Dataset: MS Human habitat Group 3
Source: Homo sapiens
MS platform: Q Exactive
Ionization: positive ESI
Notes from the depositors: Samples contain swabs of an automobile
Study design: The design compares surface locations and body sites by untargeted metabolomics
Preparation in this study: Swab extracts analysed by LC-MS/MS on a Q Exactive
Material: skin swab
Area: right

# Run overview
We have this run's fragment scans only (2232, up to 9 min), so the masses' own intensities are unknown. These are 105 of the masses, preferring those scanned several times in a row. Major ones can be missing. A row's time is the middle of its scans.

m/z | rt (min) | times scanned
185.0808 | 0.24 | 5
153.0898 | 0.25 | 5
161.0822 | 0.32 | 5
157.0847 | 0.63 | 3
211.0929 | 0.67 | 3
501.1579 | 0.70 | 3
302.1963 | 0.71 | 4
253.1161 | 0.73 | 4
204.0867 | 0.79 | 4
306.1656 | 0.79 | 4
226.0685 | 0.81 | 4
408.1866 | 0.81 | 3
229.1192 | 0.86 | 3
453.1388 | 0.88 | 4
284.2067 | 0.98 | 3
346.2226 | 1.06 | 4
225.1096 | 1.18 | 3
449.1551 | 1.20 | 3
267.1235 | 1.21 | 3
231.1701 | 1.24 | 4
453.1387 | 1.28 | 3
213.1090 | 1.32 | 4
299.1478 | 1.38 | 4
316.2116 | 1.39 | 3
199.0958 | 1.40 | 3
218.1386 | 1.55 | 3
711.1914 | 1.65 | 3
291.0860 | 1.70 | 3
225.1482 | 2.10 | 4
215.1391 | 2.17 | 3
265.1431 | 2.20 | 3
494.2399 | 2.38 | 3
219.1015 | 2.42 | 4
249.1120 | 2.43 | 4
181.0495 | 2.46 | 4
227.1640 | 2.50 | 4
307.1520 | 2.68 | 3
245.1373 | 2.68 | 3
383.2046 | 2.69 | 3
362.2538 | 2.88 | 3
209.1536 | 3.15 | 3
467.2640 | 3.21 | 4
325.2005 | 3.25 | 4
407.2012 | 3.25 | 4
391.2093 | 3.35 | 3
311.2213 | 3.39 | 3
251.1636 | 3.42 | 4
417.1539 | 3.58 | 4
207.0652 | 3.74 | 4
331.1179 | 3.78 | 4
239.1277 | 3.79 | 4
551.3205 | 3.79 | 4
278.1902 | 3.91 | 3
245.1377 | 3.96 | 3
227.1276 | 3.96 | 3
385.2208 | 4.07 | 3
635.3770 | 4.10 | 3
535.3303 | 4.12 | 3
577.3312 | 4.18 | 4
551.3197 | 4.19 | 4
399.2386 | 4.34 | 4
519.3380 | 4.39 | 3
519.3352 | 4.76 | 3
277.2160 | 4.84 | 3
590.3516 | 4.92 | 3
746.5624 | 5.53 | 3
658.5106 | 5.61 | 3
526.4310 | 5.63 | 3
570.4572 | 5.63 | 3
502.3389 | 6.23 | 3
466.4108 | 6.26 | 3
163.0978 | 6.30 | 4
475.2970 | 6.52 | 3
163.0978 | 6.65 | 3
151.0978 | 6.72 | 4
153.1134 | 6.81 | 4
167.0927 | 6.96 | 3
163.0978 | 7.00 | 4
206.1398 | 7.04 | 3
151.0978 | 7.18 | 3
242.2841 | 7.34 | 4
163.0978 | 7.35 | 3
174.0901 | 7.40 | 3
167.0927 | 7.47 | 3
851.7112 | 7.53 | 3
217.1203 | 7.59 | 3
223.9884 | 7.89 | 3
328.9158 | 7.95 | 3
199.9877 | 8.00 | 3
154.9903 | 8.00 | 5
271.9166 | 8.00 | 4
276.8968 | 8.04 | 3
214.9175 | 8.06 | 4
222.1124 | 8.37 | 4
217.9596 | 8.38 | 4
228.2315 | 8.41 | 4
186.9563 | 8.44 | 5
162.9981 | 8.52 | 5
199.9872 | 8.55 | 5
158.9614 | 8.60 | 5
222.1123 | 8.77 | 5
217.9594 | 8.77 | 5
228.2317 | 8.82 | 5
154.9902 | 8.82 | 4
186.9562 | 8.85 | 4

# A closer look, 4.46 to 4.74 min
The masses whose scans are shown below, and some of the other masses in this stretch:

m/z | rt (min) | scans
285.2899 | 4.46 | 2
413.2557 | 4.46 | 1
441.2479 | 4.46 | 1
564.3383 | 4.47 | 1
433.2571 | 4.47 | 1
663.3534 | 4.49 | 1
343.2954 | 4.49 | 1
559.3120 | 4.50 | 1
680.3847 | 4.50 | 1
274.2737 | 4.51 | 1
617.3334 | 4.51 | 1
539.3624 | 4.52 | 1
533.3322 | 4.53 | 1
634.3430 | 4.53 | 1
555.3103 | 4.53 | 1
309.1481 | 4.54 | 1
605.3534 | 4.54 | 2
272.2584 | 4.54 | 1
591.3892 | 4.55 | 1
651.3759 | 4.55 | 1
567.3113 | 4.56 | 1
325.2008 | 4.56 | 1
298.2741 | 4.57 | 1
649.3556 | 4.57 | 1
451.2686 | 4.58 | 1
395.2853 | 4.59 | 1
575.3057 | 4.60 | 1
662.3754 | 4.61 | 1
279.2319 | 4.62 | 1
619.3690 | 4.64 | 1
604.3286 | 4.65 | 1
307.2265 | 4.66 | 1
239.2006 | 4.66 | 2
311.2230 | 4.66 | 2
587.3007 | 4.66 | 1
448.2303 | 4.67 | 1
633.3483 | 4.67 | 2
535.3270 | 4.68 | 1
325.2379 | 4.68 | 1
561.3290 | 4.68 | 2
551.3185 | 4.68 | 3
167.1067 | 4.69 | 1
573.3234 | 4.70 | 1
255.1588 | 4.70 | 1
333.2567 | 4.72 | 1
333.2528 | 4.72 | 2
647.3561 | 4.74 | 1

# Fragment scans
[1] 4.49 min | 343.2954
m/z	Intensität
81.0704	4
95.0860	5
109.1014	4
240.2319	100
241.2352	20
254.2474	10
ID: Composition C19H39N2O3+; not identified further. Confidence 1.00. Class: Carboxylic acids and derivatives.
Peak assignments:
95.0860 C7H11+
240.2319 C15H30NO+
254.2474 C16H32NO+ (loss of C3H7NO2)

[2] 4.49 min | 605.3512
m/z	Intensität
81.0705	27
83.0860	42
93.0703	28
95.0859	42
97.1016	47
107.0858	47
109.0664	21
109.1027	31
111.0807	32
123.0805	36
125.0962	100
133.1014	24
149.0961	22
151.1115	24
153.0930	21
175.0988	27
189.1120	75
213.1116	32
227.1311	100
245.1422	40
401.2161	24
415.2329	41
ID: Likely formula C30H52O12 ([M+H]+, ion C30H53O12+). Confidence 0.81.
Peak assignments:
81.0705 C6H9+
83.0860 C6H11+
93.0703 C7H9+
95.0859 C7H11+
97.1016 C7H13+
107.0858 C8H11+
111.0807 C7H11O+
133.1014 C10H13+
149.0961 C10H13O+
151.1115 C10H15O+
189.1120 C9H17O4+
213.1116 C11H17O4+
401.2161 C20H33O8+
415.2329 C21H35O8+

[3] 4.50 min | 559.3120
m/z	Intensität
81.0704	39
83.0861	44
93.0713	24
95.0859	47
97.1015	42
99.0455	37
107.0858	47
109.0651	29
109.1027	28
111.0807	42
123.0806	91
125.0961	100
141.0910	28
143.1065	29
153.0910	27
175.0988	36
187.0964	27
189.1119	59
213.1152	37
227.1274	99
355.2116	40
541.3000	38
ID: Formula candidates: C28H47O11+ 0.75; C29H43N4O7+ 0.17. If right, neutral C28H46O11, [M+H]+. Under C28H47O11+: peaks explained: 541.3000 C28H45O10+, 355.2116 C19H31O6+, 227.1274 C12H19O4+, 189.1119 C9H17O4+, 187.0964 C9H15O4+, 153.0910 C9H13O2+, 143.1065 C8H15O2+, 141.0910 C8H13O2+, 111.0807 C7H11O+, 109.0651 C7H9O+, 107.0858 C8H11+, 97.1015 C7H13+, 95.0859 C7H11+, 83.0861 C6H11+, 81.0704 C6H9+. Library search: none.

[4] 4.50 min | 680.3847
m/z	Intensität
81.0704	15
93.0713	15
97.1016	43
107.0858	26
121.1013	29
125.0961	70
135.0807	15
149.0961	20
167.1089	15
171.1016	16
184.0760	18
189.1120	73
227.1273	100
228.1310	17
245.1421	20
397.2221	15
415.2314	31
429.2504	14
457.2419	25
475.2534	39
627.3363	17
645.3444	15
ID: Composition C32H58NO14+; not identified further. Confidence 0.97.
Peak assignments:
81.0704 C6H9+
97.1016 C7H13+
107.0858 C8H11+
149.0961 C10H13O+
171.1016 C9H15O3+
184.0760 C12H10NO+
189.1120 C9H17O4+
227.1273 C12H19O4+
245.1421 C15H19NO2+•
397.2221 C21H33O7+
415.2314 C21H35O8+
429.2504 C22H37O8+
457.2419 C23H37O9+
475.2534 C23H39O10+
627.3363 C32H51O12+ (loss of 2 H2O + NH3)

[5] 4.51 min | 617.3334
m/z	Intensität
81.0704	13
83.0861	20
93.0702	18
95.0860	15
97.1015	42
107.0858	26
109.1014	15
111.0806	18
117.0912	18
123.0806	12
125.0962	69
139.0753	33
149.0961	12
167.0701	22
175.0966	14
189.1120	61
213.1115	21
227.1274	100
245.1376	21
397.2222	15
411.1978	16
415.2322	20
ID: Small ions: 149.0961 C10H13O+, 117.0912 C6H13O2+, 111.0806 C7H11O+, 109.1014 C8H13+, 107.0858 C8H11+, 97.1015 C7H13+, 95.0860 C7H11+, 93.0702 C7H9+, 83.0861 C6H11+, 81.0704 C6H9+. Formula candidates: C34H49O10+ 0.20. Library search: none.

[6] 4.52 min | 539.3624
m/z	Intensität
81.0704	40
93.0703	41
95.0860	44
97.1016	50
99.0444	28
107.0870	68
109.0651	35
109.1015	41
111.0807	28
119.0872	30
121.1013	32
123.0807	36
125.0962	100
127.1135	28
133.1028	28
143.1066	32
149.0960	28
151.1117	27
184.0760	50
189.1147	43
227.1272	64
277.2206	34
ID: Small ions: 151.1117 C10H15O+, 149.0960 C10H13O+, 143.1066 C8H15O2+, 111.0807 C7H11O+, 109.1015 C8H13+, 109.0651 C7H9O+, 99.0444 C5H7O2+, 97.1016 C7H13+, 95.0860 C7H11+, 93.0703 C7H9+, 81.0704 C6H9+. No formula scored well. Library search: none.

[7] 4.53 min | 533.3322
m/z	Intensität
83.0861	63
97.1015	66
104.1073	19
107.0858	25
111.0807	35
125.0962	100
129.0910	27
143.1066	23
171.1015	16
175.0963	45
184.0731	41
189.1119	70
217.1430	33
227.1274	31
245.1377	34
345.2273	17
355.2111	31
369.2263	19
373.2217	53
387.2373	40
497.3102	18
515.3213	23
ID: Formula only (level 4): C27H48O10, [M+H]+.
Peak assignments:
83.0861 C6H11+
97.1015 C7H13+
107.0858 C8H11+
111.0807 C7H11O+
129.0910 C7H13O2+
143.1066 C8H15O2+
171.1015 C9H15O3+
175.0963 C8H15O4+
189.1119 C9H17O4+
217.1430 C11H21O4+
227.1274 C12H19O4+
245.1377 C12H21O5+
345.2273 C18H33O6+
355.2111 C19H31O6+
369.2263 C20H33O6+
373.2217 C19H33O7+
387.2373 C20H35O7+
497.3102 C27H45O8+ (loss of 2 H2O)
515.3213 C27H47O9+ (loss of H2O)

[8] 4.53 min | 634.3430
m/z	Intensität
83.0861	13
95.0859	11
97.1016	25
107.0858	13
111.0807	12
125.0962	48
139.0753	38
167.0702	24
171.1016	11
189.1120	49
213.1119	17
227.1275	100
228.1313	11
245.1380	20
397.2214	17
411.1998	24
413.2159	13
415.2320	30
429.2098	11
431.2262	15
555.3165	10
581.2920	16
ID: Best ion formula, uncertain: C30H52NO13+. Confidence 0.69.
Peak assignments:
83.0861 C6H11+
95.0859 C7H11+
97.1016 C7H13+
107.0858 C8H11+
111.0807 C7H11O+
139.0753 C8H11O2+
167.0702 C9H11O3+
171.1016 C9H15O3+
189.1120 C9H17O4+
213.1119 C11H17O4+
227.1275 C12H19O4+
245.1380 C12H21O5+
397.2214 C21H33O7+
413.2159 C21H33O8+
415.2320 C21H35O8+
431.2262 C21H35O9+
555.3165 C29H47O10+ (loss of CH5NO3)

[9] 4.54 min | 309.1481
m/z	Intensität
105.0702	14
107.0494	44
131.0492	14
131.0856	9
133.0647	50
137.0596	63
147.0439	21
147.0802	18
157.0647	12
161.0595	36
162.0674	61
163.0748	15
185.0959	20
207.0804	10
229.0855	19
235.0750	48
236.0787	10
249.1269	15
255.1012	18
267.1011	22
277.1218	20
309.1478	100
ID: Composition C20H21O3+; not identified further. Confidence 0.98.
Peak assignments:
105.0702 C8H9+
107.0494 C7H7O+
131.0492 C9H7O+
131.0856 C10H11+
133.0647 C9H9O+
137.0596 C8H9O2+
147.0439 C9H7O2+
147.0802 C10H11O+
157.0647 C11H9O+
161.0595 C10H9O2+
162.0674 C10H10O2+•
163.0748 C10H11O2+
185.0959 C13H13O+
207.0804 C15H11O+
229.0855 C14H13O3+ (loss of C6H8)
235.0750 C16H11O2+ (loss of C4H10O)
249.1269 C18H17O+ (loss of C2H4O2)
255.1012 C16H15O3+ (loss of C4H6)
267.1011 C17H15O3+ (loss of C3H6)
277.1218 C19H17O2+ (loss of CH4O)
309.1478 C20H21O3+ precursor

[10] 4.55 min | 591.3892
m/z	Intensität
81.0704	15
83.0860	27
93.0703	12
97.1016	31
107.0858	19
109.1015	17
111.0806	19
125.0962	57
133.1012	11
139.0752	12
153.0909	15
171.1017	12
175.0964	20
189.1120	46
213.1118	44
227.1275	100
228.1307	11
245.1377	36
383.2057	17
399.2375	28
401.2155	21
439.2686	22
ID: Formula candidates: C34H55O8+ 0.87. If right, neutral C34H54O8, [M+H]+. Under C34H55O8+: assigned product ions: 439.2686 C24H39O7+, 399.2375 C21H35O7+, 383.2057 C20H31O7+, 245.1377 C12H21O5+, 227.1275 C12H19O4+, 213.1118 C11H17O4+, 189.1120 C9H17O4+, 175.0964 C8H15O4+, 171.1017 C9H15O3+, 153.0909 C9H13O2+, 139.0752 C8H11O2+, 133.1012 C10H13+, 111.0806 C7H11O+, 109.1015 C8H13+, 107.0858 C8H11+, 97.1016 C7H13+, 93.0703 C7H9+, 83.0860 C6H11+, 81.0704 C6H9+. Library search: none.

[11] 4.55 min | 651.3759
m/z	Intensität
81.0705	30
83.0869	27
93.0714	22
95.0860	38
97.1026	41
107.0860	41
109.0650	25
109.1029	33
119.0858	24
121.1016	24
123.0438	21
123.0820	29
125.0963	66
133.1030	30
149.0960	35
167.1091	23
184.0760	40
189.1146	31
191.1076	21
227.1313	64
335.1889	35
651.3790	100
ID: Small ions: 149.0960 C10H13O+, 119.0858 C9H11+, 109.0650 C7H9O+, 107.0860 C8H11+, 95.0860 C7H11+, 81.0705 C6H9+. No formula scored well. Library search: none.

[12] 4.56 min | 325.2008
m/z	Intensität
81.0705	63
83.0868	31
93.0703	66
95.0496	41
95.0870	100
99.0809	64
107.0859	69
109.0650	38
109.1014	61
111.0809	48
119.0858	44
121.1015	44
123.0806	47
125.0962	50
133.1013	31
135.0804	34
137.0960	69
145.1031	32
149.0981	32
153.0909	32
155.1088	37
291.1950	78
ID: Likely formula C18H28O5 ([M+H]+, ion C18H29O5+). Confidence 0.86.
Peak assignments:
81.0705 C6H9+
93.0703 C7H9+
95.0496 C6H7O+
99.0809 C6H11O+
107.0859 C8H11+
109.0650 C7H9O+
109.1014 C8H13+
111.0809 C7H11O+
119.0858 C9H11+
133.1013 C10H13+
137.0960 C9H13O+
153.0909 C9H13O2+
Candidates for C18H28O5 [M+H]+, with the chance of each:
Hymeglusin, CC(=CC(=O)O)C=C(C)CC(C)CCCCC1OC(=O)C1CO (0.09)
CC12CC3OCCCC3OC1CC1OC3CCCOC3CC1O2 (0.05)
not listed (0.86)

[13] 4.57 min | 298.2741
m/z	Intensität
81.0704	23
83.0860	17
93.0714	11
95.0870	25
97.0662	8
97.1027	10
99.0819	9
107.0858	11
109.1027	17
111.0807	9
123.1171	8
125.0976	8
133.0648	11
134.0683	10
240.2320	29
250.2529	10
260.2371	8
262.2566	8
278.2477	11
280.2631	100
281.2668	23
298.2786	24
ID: Composition C18H36NO2+; not identified further. Confidence 0.99.
Peak assignments:
81.0704 C6H9+
83.0860 C6H11+
107.0858 C8H11+
111.0807 C7H11O+
123.1171 C9H15+
240.2320 C15H30NO+ (loss of C3H6O)
250.2529 C17H32N+ (loss of CH4O2)
280.2631 C18H34NO+ (loss of H2O)

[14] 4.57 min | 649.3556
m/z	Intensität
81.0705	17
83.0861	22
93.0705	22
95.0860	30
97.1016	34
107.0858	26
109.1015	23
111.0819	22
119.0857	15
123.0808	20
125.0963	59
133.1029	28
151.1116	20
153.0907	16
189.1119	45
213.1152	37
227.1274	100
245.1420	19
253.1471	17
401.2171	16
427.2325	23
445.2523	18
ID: Small ions: 151.1116 C10H15O+, 119.0857 C9H11+, 109.1015 C8H13+, 107.0858 C8H11+, 97.1016 C7H13+, 95.0860 C7H11+, 93.0705 C7H9+, 83.0861 C6H11+, 81.0705 C6H9+. No formula scored well. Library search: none.

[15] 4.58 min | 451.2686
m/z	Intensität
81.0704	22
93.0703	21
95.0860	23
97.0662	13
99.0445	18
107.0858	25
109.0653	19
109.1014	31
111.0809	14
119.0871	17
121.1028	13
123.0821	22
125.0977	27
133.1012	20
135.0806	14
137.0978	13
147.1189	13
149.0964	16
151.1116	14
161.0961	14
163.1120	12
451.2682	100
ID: Composition C25H39O7+; not identified further. Confidence 0.93.
Peak assignments:
81.0704 C6H9+
93.0703 C7H9+
95.0860 C7H11+
99.0445 C5H7O2+
107.0858 C8H11+
109.0653 C7H9O+
109.1014 C8H13+
111.0809 C7H11O+
133.1012 C10H13+
149.0964 C10H13O+
151.1116 C10H15O+
161.0961 C11H13O+
163.1120 C11H15O+
451.2682 C25H39O7+ precursor

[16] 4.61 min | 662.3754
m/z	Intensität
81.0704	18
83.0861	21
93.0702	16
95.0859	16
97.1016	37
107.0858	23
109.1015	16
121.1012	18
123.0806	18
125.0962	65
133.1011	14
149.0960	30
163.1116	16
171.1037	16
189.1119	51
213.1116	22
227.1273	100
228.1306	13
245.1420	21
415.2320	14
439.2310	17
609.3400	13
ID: Small ions: 163.1116 C11H15O+, 149.0960 C10H13O+, 133.1011 C10H13+, 109.1015 C8H13+, 107.0858 C8H11+, 97.1016 C7H13+, 95.0859 C7H11+, 93.0702 C7H9+, 83.0861 C6H11+, 81.0704 C6H9+. Formula candidates: C32H56NO13+ 0.38. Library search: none.

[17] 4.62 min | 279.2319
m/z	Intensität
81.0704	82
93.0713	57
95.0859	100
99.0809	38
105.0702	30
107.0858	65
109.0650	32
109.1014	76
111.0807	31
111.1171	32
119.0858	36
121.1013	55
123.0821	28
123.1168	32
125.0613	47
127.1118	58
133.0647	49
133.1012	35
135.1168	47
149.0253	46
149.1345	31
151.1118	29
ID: Tentative: FA 18:3 (C18H30O2, [M+H]+). The chain is known only by its carbons and double bonds.
Peak assignments:
81.0704 C6H9+
95.0859 C7H11+
99.0809 C6H11O+
105.0702 C8H9+
107.0858 C8H11+
109.0650 C7H9O+
109.1014 C8H13+
111.0807 C7H11O+
119.0858 C9H11+
123.1168 C9H15+
133.1012 C10H13+
135.1168 C10H15+
151.1118 C10H15O+

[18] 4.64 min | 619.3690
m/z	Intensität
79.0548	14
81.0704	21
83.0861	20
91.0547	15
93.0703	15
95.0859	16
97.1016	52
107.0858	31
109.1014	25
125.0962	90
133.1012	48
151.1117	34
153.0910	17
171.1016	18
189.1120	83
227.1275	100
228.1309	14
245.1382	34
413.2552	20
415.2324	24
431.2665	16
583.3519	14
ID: Best ion formula, uncertain: C31H55O12+. This ion alone may not settle the call. Confidence 0.67.
Peak assignments:
79.0548 C6H7+
81.0704 C6H9+
83.0861 C6H11+
91.0547 C7H7+
93.0703 C7H9+
95.0859 C7H11+
97.1016 C7H13+
107.0858 C8H11+
109.1014 C8H13+
133.1012 C10H13+
151.1117 C10H15O+
153.0910 C9H13O2+
171.1016 C9H15O3+
189.1120 C9H17O4+
227.1275 C12H19O4+
245.1382 C12H21O5+
413.2552 C22H37O7+
415.2324 C21H35O8+

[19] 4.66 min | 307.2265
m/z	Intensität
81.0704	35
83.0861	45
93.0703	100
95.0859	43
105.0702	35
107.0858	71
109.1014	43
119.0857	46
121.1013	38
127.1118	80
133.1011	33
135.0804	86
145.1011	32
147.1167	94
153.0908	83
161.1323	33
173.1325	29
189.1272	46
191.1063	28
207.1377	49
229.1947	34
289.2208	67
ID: Likely formula C19H30O3 ([M+H]+, ion C19H31O3+). Confidence 0.80.
Peak assignments:
81.0704 C6H9+
83.0861 C6H11+
93.0703 C7H9+
95.0859 C7H11+
105.0702 C8H9+
107.0858 C8H11+
109.1014 C8H13+
119.0857 C9H11+
127.1118 C8H15O+
133.1011 C10H13+
145.1011 C11H13+
147.1167 C11H15+
153.0908 C9H13O2+
161.1323 C12H17+
173.1325 C13H17+
189.1272 C13H17O+
191.1063 C12H15O2+
207.1377 C13H19O2+
229.1947 C17H25+ (loss of C2H6O3)

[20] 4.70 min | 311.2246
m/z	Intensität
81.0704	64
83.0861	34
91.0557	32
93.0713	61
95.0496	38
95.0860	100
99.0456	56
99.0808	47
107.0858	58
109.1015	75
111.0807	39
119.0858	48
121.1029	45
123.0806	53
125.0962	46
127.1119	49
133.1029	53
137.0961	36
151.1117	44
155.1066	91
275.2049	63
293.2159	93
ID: Neutral losses: 2 H2O to 275.2049. Small ions: 119.0858 C9H11+, 111.0807 C7H11O+, 109.1015 C8H13+, 107.0858 C8H11+, 99.0808 C6H11O+, 95.0860 C7H11+, 95.0496 C6H7O+, 83.0861 C6H11+, 81.0704 C6H9+. No formula scored well. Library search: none.

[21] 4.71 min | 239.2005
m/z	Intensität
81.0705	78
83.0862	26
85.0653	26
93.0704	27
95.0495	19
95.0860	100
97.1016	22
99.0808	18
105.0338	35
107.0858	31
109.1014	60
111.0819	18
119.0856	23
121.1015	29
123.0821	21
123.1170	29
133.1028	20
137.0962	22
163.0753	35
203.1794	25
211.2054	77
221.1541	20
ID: Composition C15H27O2+; not identified further. Confidence 1.00.
Peak assignments:
81.0705 C6H9+
83.0862 C6H11+
85.0653 C5H9O+
93.0704 C7H9+
95.0495 C6H7O+
95.0860 C7H11+
97.1016 C7H13+
99.0808 C6H11O+
107.0858 C8H11+
109.1014 C8H13+
119.0856 C9H11+
123.1170 C9H15+
137.0962 C9H13O+
203.1794 C15H23+ (loss of 2 H2O)
211.2054 C14H27O+ (loss of CO)

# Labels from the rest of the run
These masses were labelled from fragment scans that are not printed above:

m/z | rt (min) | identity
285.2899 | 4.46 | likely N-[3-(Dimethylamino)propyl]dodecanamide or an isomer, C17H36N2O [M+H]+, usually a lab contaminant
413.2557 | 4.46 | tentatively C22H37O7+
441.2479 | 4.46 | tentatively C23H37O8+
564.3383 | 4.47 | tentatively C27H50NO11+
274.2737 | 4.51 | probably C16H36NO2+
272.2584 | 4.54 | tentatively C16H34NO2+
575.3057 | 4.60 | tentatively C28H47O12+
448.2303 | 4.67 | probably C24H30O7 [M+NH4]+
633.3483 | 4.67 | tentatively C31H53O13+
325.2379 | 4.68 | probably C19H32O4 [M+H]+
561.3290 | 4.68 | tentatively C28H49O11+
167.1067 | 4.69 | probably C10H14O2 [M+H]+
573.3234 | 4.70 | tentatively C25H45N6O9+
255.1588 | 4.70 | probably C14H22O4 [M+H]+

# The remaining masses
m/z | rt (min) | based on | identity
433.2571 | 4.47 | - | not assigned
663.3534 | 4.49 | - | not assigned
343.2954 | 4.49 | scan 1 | C19H39N2O3+
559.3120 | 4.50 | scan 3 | not assigned
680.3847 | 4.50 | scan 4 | C32H58NO14+
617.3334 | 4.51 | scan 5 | not assigned
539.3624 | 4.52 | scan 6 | not assigned
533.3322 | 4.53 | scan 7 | probably C27H48O10 [M+H]+
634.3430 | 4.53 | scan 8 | tentatively C30H52NO13+
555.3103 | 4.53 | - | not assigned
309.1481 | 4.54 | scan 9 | C20H21O3+
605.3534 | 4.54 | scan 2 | probably C30H52O12 [M+H]+
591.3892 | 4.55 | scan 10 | not assigned
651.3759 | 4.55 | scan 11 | not assigned
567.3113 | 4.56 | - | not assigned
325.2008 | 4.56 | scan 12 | probably C18H28O5 [M+H]+
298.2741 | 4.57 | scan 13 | C18H36NO2+
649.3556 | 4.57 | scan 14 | not assigned
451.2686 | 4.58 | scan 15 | C25H39O7+
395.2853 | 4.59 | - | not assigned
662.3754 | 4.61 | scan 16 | not assigned
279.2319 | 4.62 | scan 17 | tentatively FA 18:3 or an isomer, C18H30O2 [M+H]+
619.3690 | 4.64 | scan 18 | tentatively C31H55O12+
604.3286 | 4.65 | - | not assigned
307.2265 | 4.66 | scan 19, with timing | probably [M+H-H2O]+ of the molecule that gives 325.2379 (C19H32O4)
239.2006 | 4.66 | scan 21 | C15H27O2+
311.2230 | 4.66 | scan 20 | not assigned
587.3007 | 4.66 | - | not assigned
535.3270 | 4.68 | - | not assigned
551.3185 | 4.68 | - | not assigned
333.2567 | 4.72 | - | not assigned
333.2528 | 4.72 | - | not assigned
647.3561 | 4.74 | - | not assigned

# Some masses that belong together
- At 4.68 min, 2 masses probably come from one molecule, C19H32O4: 325.2379 [M+H]+ and 307.2265 [M+H-H2O]+.